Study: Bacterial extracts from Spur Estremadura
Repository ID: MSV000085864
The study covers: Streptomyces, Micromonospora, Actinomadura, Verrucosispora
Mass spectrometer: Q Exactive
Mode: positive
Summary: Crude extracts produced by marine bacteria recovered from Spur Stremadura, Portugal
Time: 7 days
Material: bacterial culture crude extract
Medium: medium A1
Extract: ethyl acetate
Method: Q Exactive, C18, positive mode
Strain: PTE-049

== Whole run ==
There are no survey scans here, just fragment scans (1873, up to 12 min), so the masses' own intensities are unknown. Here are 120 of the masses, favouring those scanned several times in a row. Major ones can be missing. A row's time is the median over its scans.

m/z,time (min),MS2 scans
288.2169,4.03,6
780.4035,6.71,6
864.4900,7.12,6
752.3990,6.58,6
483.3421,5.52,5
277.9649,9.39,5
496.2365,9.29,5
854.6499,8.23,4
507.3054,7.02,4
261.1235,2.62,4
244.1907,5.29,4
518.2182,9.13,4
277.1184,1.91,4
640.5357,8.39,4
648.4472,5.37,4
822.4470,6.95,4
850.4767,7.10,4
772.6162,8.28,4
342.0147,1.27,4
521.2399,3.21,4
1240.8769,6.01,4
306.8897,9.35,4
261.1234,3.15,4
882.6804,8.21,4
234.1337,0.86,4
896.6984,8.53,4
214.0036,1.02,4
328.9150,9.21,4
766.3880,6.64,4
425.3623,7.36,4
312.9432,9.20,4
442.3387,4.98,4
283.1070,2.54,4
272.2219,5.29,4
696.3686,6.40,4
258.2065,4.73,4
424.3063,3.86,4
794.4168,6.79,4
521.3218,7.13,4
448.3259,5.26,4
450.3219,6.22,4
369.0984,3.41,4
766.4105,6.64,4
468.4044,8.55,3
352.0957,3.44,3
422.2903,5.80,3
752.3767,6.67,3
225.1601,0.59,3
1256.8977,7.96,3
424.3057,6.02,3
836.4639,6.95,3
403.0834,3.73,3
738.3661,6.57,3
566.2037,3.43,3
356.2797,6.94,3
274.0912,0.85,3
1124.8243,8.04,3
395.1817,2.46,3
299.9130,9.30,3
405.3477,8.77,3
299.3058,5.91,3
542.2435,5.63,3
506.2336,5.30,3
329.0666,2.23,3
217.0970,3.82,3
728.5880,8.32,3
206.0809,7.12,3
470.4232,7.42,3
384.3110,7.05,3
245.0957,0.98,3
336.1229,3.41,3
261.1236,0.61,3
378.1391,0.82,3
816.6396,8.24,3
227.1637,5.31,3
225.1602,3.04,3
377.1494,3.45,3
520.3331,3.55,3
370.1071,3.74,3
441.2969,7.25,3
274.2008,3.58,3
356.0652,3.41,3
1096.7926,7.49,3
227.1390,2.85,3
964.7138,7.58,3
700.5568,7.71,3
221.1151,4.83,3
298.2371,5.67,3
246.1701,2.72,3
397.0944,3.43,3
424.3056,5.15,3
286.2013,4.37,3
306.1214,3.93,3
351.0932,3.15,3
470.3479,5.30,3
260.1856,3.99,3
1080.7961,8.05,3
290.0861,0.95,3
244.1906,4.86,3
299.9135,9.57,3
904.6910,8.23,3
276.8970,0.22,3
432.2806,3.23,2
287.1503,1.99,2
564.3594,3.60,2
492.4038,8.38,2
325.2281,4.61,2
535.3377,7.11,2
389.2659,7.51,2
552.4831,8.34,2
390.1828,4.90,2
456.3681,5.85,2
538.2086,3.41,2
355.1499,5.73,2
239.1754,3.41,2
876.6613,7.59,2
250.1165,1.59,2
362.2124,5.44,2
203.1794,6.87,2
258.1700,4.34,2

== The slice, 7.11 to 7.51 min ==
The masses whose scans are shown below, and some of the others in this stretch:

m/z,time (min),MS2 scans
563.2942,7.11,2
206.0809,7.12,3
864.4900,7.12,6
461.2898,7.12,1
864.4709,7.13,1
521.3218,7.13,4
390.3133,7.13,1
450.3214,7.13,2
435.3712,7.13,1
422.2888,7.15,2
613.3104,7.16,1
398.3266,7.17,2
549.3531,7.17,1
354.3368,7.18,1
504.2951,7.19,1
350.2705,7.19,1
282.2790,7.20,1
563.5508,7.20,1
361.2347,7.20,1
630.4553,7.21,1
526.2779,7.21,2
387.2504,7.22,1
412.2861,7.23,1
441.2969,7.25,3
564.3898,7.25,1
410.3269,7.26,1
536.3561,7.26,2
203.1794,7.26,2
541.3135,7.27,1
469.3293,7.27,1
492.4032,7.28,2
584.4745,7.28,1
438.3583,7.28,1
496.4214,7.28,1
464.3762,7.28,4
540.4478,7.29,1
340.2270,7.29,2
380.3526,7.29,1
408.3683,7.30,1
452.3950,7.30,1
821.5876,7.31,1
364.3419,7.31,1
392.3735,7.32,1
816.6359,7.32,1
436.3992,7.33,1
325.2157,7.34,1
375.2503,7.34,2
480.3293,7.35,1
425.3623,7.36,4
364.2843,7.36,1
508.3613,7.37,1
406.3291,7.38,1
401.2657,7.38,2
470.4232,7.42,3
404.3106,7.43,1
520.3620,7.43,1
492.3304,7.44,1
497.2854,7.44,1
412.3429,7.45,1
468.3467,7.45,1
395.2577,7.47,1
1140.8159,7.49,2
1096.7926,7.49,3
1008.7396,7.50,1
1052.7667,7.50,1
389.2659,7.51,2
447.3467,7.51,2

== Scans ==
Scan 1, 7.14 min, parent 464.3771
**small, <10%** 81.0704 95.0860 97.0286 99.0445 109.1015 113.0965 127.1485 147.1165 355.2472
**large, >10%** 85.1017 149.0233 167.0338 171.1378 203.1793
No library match. Ranked ion formulas (unconfirmed): C25H54NO4S+ 0.28. By mass alone: 95.0860 C7H11+, 85.1017 C6H13+.

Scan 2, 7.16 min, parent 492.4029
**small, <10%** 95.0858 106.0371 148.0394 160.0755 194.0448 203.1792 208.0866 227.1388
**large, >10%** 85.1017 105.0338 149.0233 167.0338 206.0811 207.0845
C30H54NO4+; most likely C30H50O4 as [M+NH4]+. No structure assigned. This scan alone may not settle the call. (p = 0.79).
Peak formulas, by exact mass:
206.0811: C11H12NO3+
203.1792: C15H23+
167.0338: C8H7O4+
160.0755: C10H10NO+
149.0233: C8H5O3+
105.0338: C7H5O+
95.0858: C7H11+
85.1017: C6H13+

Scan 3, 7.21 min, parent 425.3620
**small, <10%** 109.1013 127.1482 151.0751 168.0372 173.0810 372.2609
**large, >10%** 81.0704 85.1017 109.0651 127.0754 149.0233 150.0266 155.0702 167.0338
Likely DINCH, CC(C)CCCCCCOC(=O)C1CCCCC1C(=O)OCCCCCCC(C)C (C26H48O4, [M+H]+). (p = 0.78). Likely class: Fatty Acyls.
Peak formulas, by exact mass:
173.0810: C8H13O4+
155.0702: C8H11O3+
151.0751: C9H11O2+
127.1482: C9H19+
127.0754: C7H11O2+
109.1013: C8H13+
109.0651: C7H9O+
85.1017: C6H13+
81.0704: C6H9+
Ranked candidates for C26H48O4 [M+H]+:
0.78 DINCH, CC(C)CCCCCCOC(=O)C1CCCCC1C(=O)OCCCCCCC(C)C
0.04 dinonyl cyclohexane-1,2-dicarboxylate, CCCCCCCCCOC(=O)C1CCCCC1C(=O)OCCCCCCCCC
0.18 not listed

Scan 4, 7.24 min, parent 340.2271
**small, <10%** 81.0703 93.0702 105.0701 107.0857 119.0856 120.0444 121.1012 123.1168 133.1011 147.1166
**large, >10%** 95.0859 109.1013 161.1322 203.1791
Ion formula C22H30NO2+; adduct and structure open. (p = 1.00). Likely class: Prenol lipids.
Peak formulas, by exact mass:
203.1791: C15H23+ loss of C7H7NO2
161.1322: C12H17+ loss of C10H13NO2
147.1166: C11H15+ loss of C11H15NO2
133.1011: C10H13+
123.1168: C9H15+
119.0856: C9H11+
109.1013: C8H13+
107.0857: C8H11+
95.0859: C7H11+
81.0703: C6H9+

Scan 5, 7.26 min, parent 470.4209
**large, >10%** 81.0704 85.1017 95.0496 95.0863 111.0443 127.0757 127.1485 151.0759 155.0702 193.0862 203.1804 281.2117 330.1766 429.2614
Tentative composition C28H56NO4+. (p = 0.58).
Peak formulas, by exact mass:
203.1804: C15H23+
155.0702: C8H11O3+
151.0759: C9H11O2+
127.1485: C9H19+
127.0757: C7H11O2+
111.0443: C6H7O2+
95.0863: C7H11+
95.0496: C6H7O+
85.1017: C6H13+
81.0704: C6H9+
Ranked candidates for C28H52O4 [M+NH4]+:
0.14 bis(8-methylnonyl) cyclohexane-1,2-dicarboxylate, CC(C)CCCCCCCOC(=O)C1CCCCC1C(=O)OCCCCCCCC(C)C
0.05 CCC(C)C(CCCCCCCCCCCCC(C)C)OC(=O)C1CCCCC1C(=O)O
0.05 didecyl cyclohexane-1,2-dicarboxylate, CCCCCCCCCCOC(=O)C1CCCCC1C(=O)OCCCCCCCCCC
0.04 CCCOC(=O)C1CCCCC1C(=O)OCCCCCCCCCCCCCCC(C)C
0.72 not listed

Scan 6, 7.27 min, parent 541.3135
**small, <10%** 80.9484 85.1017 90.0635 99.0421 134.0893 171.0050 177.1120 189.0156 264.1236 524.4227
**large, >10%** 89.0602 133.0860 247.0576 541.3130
Tentative composition C30H46NaO7+. (p = 0.67).
Peak formulas, by exact mass:
541.3130: C30H46NaO7+ precursor
247.0576: C11H12NaO5+
99.0421: C3H8NaO2+

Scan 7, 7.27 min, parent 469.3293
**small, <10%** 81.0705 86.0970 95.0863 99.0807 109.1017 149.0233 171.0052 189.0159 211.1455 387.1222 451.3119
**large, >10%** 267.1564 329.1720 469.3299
C28H46NaO4+; most likely C28H46O4 as [M+Na]+. No structure assigned. (p = 0.70). Likely class: Benzene and substituted derivatives.
Peak formulas, by exact mass:
469.3299: C28H46NaO4+ precursor
329.1720: C18H26NaO4+ loss of C10H20
267.1564: C13H24NaO4+
189.0159: C8H6NaO4+
149.0233: C8H5O3+
109.1017: C8H13+
99.0807: C6H11O+
95.0863: C7H11+
81.0705: C6H9+
Ranked candidates for C28H46O4 [M+Na]+:
0.07 bis(2-propylheptyl) benzene-1,2-dicarboxylate, CCCCCC(CCC)COC(=O)c1ccccc1C(=O)OCC(CCC)CCCCC
0.07 bis(3-ethyl-2-methylheptan-2-yl) benzene-1,2-dicarboxylate, CCCCC(CC)C(C)(C)OC(=O)c1ccccc1C(=O)OC(C)(C)C(CC)CCCC
0.05 didecan-5-yl benzene-1,2-dicarboxylate, CCCCCC(CCCC)OC(=O)c1ccccc1C(=O)OC(CCCC)CCCCC
0.04 bis(3,7-dimethyloctyl) benzene-1,2-dicarboxylate, CC(C)CCCC(C)CCOC(=O)c1ccccc1C(=O)OCCC(C)CCCC(C)C
0.77 not listed

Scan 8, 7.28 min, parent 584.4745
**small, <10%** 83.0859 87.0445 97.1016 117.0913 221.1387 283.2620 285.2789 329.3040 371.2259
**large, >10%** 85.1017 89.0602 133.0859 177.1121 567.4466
Tentatively CCCCCCCCCCCCCCOCCOCCOCCOCCOCCOCCOCCOCCO or a related isomer (C30H62O9, [M+NH4]+). (p = 0.65). Likely class: Organooxygen compounds.
Peak formulas, by exact mass:
567.4466: C30H63O9+ loss of NH3
371.2259: C16H35O9+
285.2789: C18H37O2+
283.2620: C18H35O2+
177.1121: C8H17O4+
133.0859: C6H13O3+
117.0913: C6H13O2+
97.1016: C7H13+
89.0602: C4H9O2+
87.0445: C4H7O2+
85.1017: C6H13+
83.0859: C6H11+

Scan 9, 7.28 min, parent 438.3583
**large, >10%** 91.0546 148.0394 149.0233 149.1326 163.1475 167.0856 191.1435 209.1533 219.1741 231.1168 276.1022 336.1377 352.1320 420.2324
Tentative composition C26H48NO4+. (p = 0.60).
Peak formulas, by exact mass:
219.1741: C15H23O+
209.1533: C13H21O2+
191.1435: C13H19O+
167.0856: C13H11+
163.1475: C12H19+
149.1326: C11H17+
149.0233: C8H5O3+
148.0394: C8H6NO2+
91.0546: C7H7+
Ranked candidates for C26H44O4 [M+NH4]+:
0.07 CC(CCCC(C)(C)O)C1CCC2C(=CC=C3CC(O)C(O)C(O)C3)CCCC21C
0.05 Obeticholic acid, CCC1C(O)C2C3CCC(C(C)CCC(=O)O)C3(C)CCC2C2(C)CCC(O)CC12
0.88 not listed

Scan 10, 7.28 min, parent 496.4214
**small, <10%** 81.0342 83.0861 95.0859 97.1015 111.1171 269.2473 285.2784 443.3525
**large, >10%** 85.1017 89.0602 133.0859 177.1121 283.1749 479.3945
Tentatively 3,6,9,12,15,18-Hexaoxadotriacontan-1-ol, CCCCCCCCCCCCCCOCCOCCOCCOCCOCCOCCO or a related isomer (C26H54O7, [M+NH4]+). (p = 0.58). Likely class: Organooxygen compounds.
Peak formulas, by exact mass:
479.3945: C26H55O7+ loss of NH3
283.1749: C12H27O7+
97.1015: C7H13+
85.1017: C6H13+
83.0861: C6H11+

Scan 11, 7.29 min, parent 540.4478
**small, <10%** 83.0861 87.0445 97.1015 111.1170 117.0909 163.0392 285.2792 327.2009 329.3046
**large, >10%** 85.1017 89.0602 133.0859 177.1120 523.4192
Tentatively CCCCCCCCCCCCCCOCCOCCOCCOCCOCCOCCOCCO or a related isomer (C28H58O8, [M+NH4]+). (p = 0.52).
Peak formulas, by exact mass:
523.4192: C28H59O8+ loss of NH3
327.2009: C14H31O8+
285.2792: C18H37O2+
117.0909: C6H13O2+
111.1170: C8H15+
97.1015: C7H13+
87.0445: C4H7O2+
85.1017: C6H13+
83.0861: C6H11+

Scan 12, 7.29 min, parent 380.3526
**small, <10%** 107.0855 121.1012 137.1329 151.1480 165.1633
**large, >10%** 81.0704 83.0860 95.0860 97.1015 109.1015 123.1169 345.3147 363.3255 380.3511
C24H46NO2+; most likely C24H42O2 as [M+NH4]+. No structure assigned. (p = 0.83).
Peak formulas, by exact mass:
380.3511: C24H46NO2+ precursor
363.3255: C24H43O2+ loss of NH3
345.3147: C24H41O+ loss of H2O + NH3
165.1633: C12H21+
151.1480: C11H19+
137.1329: C10H17+
123.1169: C9H15+
121.1012: C9H13+
109.1015: C8H13+
107.0855: C8H11+
97.1015: C7H13+
95.0860: C7H11+
83.0860: C6H11+
81.0704: C6H9+

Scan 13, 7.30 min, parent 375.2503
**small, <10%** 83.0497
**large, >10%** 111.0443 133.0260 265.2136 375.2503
C21H36NaO4+; most likely C21H36O4 as [M+Na]+. No structure assigned. (p = 0.89).
Peak formulas, by exact mass:
375.2503: C21H36NaO4+ precursor
265.2136: C15H30NaO2+ loss of C6H6O2
133.0260: C6H6NaO2+
111.0443: C6H7O2+
83.0497: C5H7O+
Ranked candidates for C21H36O4 [M+Na]+:
0.16 CCCCCCCCCCCCCCC(=O)OCc1ccc(CO)o1 (in silico)
0.84 not listed

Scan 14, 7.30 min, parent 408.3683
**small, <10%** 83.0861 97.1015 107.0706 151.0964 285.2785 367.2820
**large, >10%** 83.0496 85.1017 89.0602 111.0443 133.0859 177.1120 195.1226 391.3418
Tentatively 2-[2-[2-(2-tetradecoxyethoxy)ethoxy]ethoxy]ethanol, CCCCCCCCCCCCCCOCCOCCOCCOCCO or a related isomer (C22H46O5, [M+NH4]+). (p = 0.66). Likely class: Organooxygen compounds.
Peak formulas, by exact mass:
391.3418: C22H47O5+ loss of NH3
195.1226: C8H19O5+
151.0964: C6H15O4+
111.0443: C6H7O2+
107.0706: C4H11O3+
97.1015: C7H13+
85.1017: C6H13+
83.0496: C5H7O+

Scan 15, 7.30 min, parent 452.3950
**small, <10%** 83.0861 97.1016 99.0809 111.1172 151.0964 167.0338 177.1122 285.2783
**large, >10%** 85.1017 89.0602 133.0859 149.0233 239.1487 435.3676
Tentatively CCCCCCCCCCCCCCOCCOCCOCCOCCOCCO or a related isomer (C24H50O6, [M+NH4]+). (p = 0.52). Likely class: Organooxygen compounds.
Peak formulas, by exact mass:
435.3676: C24H51O6+ loss of NH3
239.1487: C10H23O6+
111.1172: C8H15+
97.1016: C7H13+
85.1017: C6H13+
83.0861: C6H11+
Ranked candidates for C24H50O6 [M+NH4]+:
0.32 CCCCCCCCCCCCCCOCCOCCOCCOCCOCCO
0.68 not listed

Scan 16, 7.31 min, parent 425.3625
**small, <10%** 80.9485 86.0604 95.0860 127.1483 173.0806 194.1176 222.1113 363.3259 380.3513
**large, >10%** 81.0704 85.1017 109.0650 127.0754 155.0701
Likely DINCH, CC(C)CCCCCCOC(=O)C1CCCCC1C(=O)OCCCCCCC(C)C (C26H48O4, [M+H]+). (p = 0.81). Likely class: Fatty Acyls.
Peak formulas, by exact mass:
363.3259: C24H43O2+ loss of C2H6O2
173.0806: C8H13O4+
155.0701: C8H11O3+
127.1483: C9H19+
127.0754: C7H11O2+
109.0650: C7H9O+
95.0860: C7H11+
85.1017: C6H13+
81.0704: C6H9+
Ranked candidates for C26H48O4 [M+H]+:
0.81 DINCH, CC(C)CCCCCCOC(=O)C1CCCCC1C(=O)OCCCCCCC(C)C
0.04 dinonyl cyclohexane-1,2-dicarboxylate, CCCCCCCCCOC(=O)C1CCCCC1C(=O)OCCCCCCCCC
0.15 not listed

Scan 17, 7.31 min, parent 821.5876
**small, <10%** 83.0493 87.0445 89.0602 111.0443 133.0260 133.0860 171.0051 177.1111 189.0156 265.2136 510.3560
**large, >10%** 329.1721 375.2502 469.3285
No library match. Formula: undetermined. By mass alone: 111.0443 C6H7O2+, 89.0602 C4H9O2+.

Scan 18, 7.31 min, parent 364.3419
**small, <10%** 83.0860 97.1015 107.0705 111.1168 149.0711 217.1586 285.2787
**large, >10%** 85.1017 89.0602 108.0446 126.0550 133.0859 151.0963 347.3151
Tentatively 2-[2-(2-tetradecoxyethoxy)ethoxy]ethanol, CCCCCCCCCCCCCCOCCOCCOCCO or a related isomer (C20H42O4, [M+NH4]+). (p = 0.60). Likely class: Organooxygen compounds.
Peak formulas, by exact mass:
347.3151: C20H43O4+ loss of NH3
151.0963: C6H15O4+
107.0705: C4H11O3+
85.1017: C6H13+

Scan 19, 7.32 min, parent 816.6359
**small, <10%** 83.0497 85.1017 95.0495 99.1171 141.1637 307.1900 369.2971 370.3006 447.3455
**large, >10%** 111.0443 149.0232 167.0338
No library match. Formula: undetermined. By mass alone: 111.0443 C6H7O2+, 85.1017 C6H13+.

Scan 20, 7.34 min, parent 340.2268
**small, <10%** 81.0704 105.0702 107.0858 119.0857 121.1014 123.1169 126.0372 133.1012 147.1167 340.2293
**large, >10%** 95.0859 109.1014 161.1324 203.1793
Ion formula C22H30NO2+; adduct and structure open. (p = 1.00). Likely class: Prenol lipids.
Peak formulas, by exact mass:
340.2293: C22H30NO2+ precursor
203.1793: C15H23+ loss of C7H7NO2
161.1324: C12H17+ loss of C10H13NO2
147.1167: C11H15+ loss of C11H15NO2
133.1012: C10H13+
123.1169: C9H15+
119.0857: C9H11+
109.1014: C8H13+
107.0858: C8H11+
95.0859: C7H11+
81.0704: C6H9+

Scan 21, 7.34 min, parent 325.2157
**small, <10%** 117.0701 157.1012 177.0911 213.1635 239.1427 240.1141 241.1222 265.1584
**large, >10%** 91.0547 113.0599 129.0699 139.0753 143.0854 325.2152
Ion formula C22H29O2+; adduct and structure open. (p = 1.00).
Peak formulas, by exact mass:
325.2152: C22H29O2+ precursor
265.1584: C19H21O+ loss of C3H8O
241.1222: C16H17O2+ loss of C6H12
239.1427: C17H19O+ loss of C5H10O
213.1635: C16H21+ loss of C6H8O2
143.0854: C11H11+ loss of C11H18O2
139.0753: C8H11O2+ loss of C14H18
129.0699: C10H9+ loss of C12H20O2
117.0701: C9H9+
113.0599: C6H9O2+
91.0547: C7H7+

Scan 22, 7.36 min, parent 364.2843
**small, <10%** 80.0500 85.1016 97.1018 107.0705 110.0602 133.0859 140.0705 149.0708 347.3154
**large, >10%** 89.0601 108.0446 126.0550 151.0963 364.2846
C22H38NO3+; most likely C22H37NO3 as [M+H]+. No structure assigned. (p = 0.96).
Peak formulas, by exact mass:
364.2846: C22H38NO3+ precursor
126.0550: C6H8NO2+
108.0446: C6H6NO+

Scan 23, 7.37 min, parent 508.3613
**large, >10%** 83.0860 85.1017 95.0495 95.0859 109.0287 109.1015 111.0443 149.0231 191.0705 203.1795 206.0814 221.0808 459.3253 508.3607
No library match. Formula: undetermined. By mass alone: 111.0443 C6H7O2+, 109.1015 C8H13+, 109.0287 C6H5O2+, 95.0859 C7H11+, 95.0495 C6H7O+, 85.1017 C6H13+, 83.0860 C6H11+.

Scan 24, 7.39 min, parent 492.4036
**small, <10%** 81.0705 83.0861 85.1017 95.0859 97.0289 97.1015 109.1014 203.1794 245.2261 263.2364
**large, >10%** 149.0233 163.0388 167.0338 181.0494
Likely Diundecyl phthalate, CCCCCCCCCCCOC(=O)c1ccccc1C(=O)OCCCCCCCCCCC or a close isomer (C30H50O4, [M+NH4]+). (p = 0.71). Likely class: Benzene and substituted derivatives.
Peak formulas, by exact mass:
263.2364: C18H31O+
245.2261: C18H29+
181.0494: C9H9O4+
167.0338: C8H7O4+
163.0388: C9H7O3+
149.0233: C8H5O3+
109.1014: C8H13+
95.0859: C7H11+
85.1017: C6H13+
81.0705: C6H9+

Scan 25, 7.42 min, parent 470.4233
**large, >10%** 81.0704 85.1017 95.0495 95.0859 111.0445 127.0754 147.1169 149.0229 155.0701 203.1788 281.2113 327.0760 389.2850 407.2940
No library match. Formula: undetermined. By mass alone: 147.1169 C11H15+, 127.0754 C7H11O2+, 111.0445 C6H7O2+, 95.0859 C7H11+, 95.0495 C6H7O+, 85.1017 C6H13+, 81.0704 C6H9+.

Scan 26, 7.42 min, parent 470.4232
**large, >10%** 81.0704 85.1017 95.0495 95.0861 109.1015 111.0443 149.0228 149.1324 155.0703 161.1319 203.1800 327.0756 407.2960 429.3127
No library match. Formula: undetermined. By mass alone: 161.1319 C12H17+, 155.0703 C8H11O3+, 149.1324 C11H17+, 111.0443 C6H7O2+, 109.1015 C8H13+, 95.0861 C7H11+, 95.0495 C6H7O+, 85.1017 C6H13+, 81.0704 C6H9+.

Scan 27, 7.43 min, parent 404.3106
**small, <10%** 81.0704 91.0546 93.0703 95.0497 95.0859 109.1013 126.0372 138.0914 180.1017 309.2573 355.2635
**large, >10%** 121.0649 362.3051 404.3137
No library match. Formula: undetermined. By mass alone: 138.0914 C8H12NO+, 121.0649 C8H9O+.

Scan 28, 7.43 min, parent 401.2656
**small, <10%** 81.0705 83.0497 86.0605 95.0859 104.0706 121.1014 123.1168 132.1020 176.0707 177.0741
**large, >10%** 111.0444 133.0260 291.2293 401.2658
Tentative composition C23H38NaO4+. (p = 0.54).
Peak formulas, by exact mass:
401.2658: C23H38NaO4+ precursor
291.2293: C17H32NaO2+ loss of C6H6O2
133.0260: C6H6NaO2+
123.1168: C9H15+
121.1014: C9H13+
111.0444: C6H7O2+
95.0859: C7H11+
83.0497: C5H7O+
81.0705: C6H9+

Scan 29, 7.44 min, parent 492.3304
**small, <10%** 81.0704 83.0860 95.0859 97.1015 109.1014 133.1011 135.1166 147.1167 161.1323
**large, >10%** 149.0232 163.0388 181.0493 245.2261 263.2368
C28H46NO6+; most likely C28H42O6 as [M+NH4]+. No structure assigned. (p = 0.98).
Peak formulas, by exact mass:
263.2368: C18H31O+
245.2261: C18H29+
181.0493: C9H9O4+
163.0388: C9H7O3+
161.1323: C12H17+
149.0232: C8H5O3+
147.1167: C11H15+
133.1011: C10H13+
109.1014: C8H13+
97.1015: C7H13+
95.0859: C7H11+
83.0860: C6H11+
81.0704: C6H9+

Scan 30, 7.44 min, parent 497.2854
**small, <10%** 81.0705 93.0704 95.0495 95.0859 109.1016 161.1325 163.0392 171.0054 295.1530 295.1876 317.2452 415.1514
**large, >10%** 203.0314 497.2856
Appears at about the same time as scan 29, and together they fit one molecule, C28H42O6, as [M+NH4]+ there and [M+Na]+ here. The ion is then C28H42NaO6+.
Peak formulas, by exact mass:
497.2856: C28H42NaO6+ precursor
203.0314: C9H8NaO4+

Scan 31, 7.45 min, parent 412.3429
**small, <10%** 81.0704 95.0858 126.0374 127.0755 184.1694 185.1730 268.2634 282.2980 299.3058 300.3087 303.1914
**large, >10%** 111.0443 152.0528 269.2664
Tentative composition C24H46NO4+. This scan alone may not settle the call. Some main peaks are unassigned, so the spectrum may be mixed.

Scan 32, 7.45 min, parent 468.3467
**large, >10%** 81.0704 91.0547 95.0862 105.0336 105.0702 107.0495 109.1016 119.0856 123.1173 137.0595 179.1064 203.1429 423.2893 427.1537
Likely the lipid FA 22:4 amide of dopamine (C30H45NO3, [M+H]+). (p = 0.82).
Peak formulas, by exact mass:
423.2893: C28H39O3+ loss of C2H7N
203.1429: C14H19O+
179.1064: C11H15O2+
137.0595: C8H9O2+
123.1173: C9H15+
119.0856: C9H11+
109.1016: C8H13+
107.0495: C7H7O+
105.0702: C8H9+
105.0336: C7H5O+
95.0862: C7H11+
91.0547: C7H7+
81.0704: C6H9+

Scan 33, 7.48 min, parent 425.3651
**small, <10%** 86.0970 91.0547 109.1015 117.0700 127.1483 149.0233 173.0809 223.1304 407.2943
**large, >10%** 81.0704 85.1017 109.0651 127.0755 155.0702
Likely DINCH, CC(C)CCCCCCOC(=O)C1CCCCC1C(=O)OCCCCCCC(C)C (C26H48O4, [M+H]+). (p = 0.81). Likely class: Fatty Acyls.
Peak formulas, by exact mass:
173.0809: C8H13O4+
155.0702: C8H11O3+
127.1483: C9H19+
127.0755: C7H11O2+
109.0651: C7H9O+
91.0547: C7H7+
85.1017: C6H13+
81.0704: C6H9+
Ranked candidates for C26H48O4 [M+H]+:
0.81 DINCH, CC(C)CCCCCCOC(=O)C1CCCCC1C(=O)OCCCCCCC(C)C
0.04 dinonyl cyclohexane-1,2-dicarboxylate, CCCCCCCCCOC(=O)C1CCCCC1C(=O)OCCCCCCCCC
0.15 not listed

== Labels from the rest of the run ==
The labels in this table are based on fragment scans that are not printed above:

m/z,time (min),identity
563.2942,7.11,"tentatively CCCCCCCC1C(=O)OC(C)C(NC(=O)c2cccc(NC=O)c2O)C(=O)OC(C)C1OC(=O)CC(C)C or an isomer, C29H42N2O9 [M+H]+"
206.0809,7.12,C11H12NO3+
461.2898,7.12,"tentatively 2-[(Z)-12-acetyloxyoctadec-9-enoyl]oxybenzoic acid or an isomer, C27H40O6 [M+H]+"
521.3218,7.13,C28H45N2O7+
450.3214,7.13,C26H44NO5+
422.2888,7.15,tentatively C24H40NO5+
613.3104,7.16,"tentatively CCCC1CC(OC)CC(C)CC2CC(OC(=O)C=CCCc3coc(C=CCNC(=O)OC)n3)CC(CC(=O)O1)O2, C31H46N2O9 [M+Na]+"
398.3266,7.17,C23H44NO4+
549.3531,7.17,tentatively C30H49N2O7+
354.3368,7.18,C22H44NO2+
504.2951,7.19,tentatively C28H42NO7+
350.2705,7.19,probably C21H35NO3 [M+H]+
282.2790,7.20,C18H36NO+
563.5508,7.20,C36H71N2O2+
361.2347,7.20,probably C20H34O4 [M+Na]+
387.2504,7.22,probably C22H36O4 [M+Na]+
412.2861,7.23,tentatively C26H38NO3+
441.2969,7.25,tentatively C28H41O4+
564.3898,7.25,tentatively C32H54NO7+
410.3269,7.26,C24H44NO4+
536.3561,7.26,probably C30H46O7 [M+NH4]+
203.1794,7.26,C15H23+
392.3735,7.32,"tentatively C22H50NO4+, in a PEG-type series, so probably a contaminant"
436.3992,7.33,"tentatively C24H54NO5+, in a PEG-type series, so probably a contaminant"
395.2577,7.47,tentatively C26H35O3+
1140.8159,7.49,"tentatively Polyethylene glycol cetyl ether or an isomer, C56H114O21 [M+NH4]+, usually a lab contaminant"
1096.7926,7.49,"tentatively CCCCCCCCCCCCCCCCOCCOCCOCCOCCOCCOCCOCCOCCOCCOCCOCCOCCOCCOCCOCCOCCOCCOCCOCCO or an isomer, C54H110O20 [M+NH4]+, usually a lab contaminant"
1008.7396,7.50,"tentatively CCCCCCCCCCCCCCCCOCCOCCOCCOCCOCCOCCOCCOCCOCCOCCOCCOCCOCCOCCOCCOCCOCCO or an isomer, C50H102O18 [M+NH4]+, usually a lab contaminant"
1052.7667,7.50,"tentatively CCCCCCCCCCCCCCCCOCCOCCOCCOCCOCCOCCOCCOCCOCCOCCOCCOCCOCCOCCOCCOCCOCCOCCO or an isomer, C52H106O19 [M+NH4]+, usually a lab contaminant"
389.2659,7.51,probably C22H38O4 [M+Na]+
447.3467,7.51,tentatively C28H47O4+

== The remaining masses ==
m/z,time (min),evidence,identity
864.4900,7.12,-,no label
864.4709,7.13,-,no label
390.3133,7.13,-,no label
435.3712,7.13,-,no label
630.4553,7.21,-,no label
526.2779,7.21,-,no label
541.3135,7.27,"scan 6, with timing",probably [M+Na]+ of the molecule that gives 536.3561 (C30H46O7)
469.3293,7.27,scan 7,probably C28H46O4 [M+Na]+
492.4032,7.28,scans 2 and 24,"likely Diundecyl phthalate or an isomer, C30H50O4 [M+NH4]+, usually a lab contaminant"
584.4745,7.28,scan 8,"tentatively CCCCCCCCCCCCCCOCCOCCOCCOCCOCCOCCOCCOCCO or an isomer, C30H62O9 [M+NH4]+, usually a lab contaminant"
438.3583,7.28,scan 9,tentatively C26H48NO4+
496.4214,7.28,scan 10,"tentatively 3,6,9,12,15,18-Hexaoxadotriacontan-1-ol or an isomer, C26H54O7 [M+NH4]+, usually a lab contaminant"
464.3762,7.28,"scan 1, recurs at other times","no label (perhaps background, or a peak's tail)"
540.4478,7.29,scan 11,"tentatively CCCCCCCCCCCCCCOCCOCCOCCOCCOCCOCCOCCO or an isomer, C28H58O8 [M+NH4]+, usually a lab contaminant"
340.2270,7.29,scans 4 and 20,C22H30NO2+
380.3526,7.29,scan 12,probably C24H42O2 [M+NH4]+
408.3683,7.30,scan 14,"tentatively 2-[2-[2-(2-tetradecoxyethoxy)ethoxy]ethoxy]ethanol or an isomer, C22H46O5 [M+NH4]+, usually a lab contaminant"
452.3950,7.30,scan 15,"tentatively CCCCCCCCCCCCCCOCCOCCOCCOCCOCCO or an isomer, C24H50O6 [M+NH4]+, usually a lab contaminant"
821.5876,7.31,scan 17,no label
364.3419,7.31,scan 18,"tentatively 2-[2-(2-tetradecoxyethoxy)ethoxy]ethanol or an isomer, C20H42O4 [M+NH4]+, usually a lab contaminant"
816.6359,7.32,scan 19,no label
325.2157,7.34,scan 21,C22H29O2+
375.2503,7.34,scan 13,probably C21H36O4 [M+Na]+
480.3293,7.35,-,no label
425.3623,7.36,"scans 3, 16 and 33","likely DINCH, C26H48O4 [M+H]+, usually a lab contaminant"
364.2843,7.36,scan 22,probably C22H37NO3 [M+H]+
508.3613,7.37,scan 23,no label
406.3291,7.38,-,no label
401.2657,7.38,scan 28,tentatively C23H38NaO4+
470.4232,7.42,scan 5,tentatively C28H56NO4+
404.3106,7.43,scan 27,no label
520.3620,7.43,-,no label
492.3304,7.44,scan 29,probably C28H42O6 [M+NH4]+
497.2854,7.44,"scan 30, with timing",probably [M+Na]+ of the molecule that gives 492.3304 (C28H42O6)
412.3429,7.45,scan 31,tentatively C24H46NO4+ (the spectrum may be mixed)
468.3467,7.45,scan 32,"likely FA 22:4 amide of dopamine, C30H45NO3 [M+H]+"

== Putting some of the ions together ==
- At 7.26 min, 2 masses probably come from one molecule, C30H46O7: 536.3561 [M+NH4]+ and 541.3135 [M+Na]+.
- At 7.44 min, 2 masses probably come from one molecule, C28H42O6: 492.3304 [M+NH4]+ and 497.2854 [M+Na]+.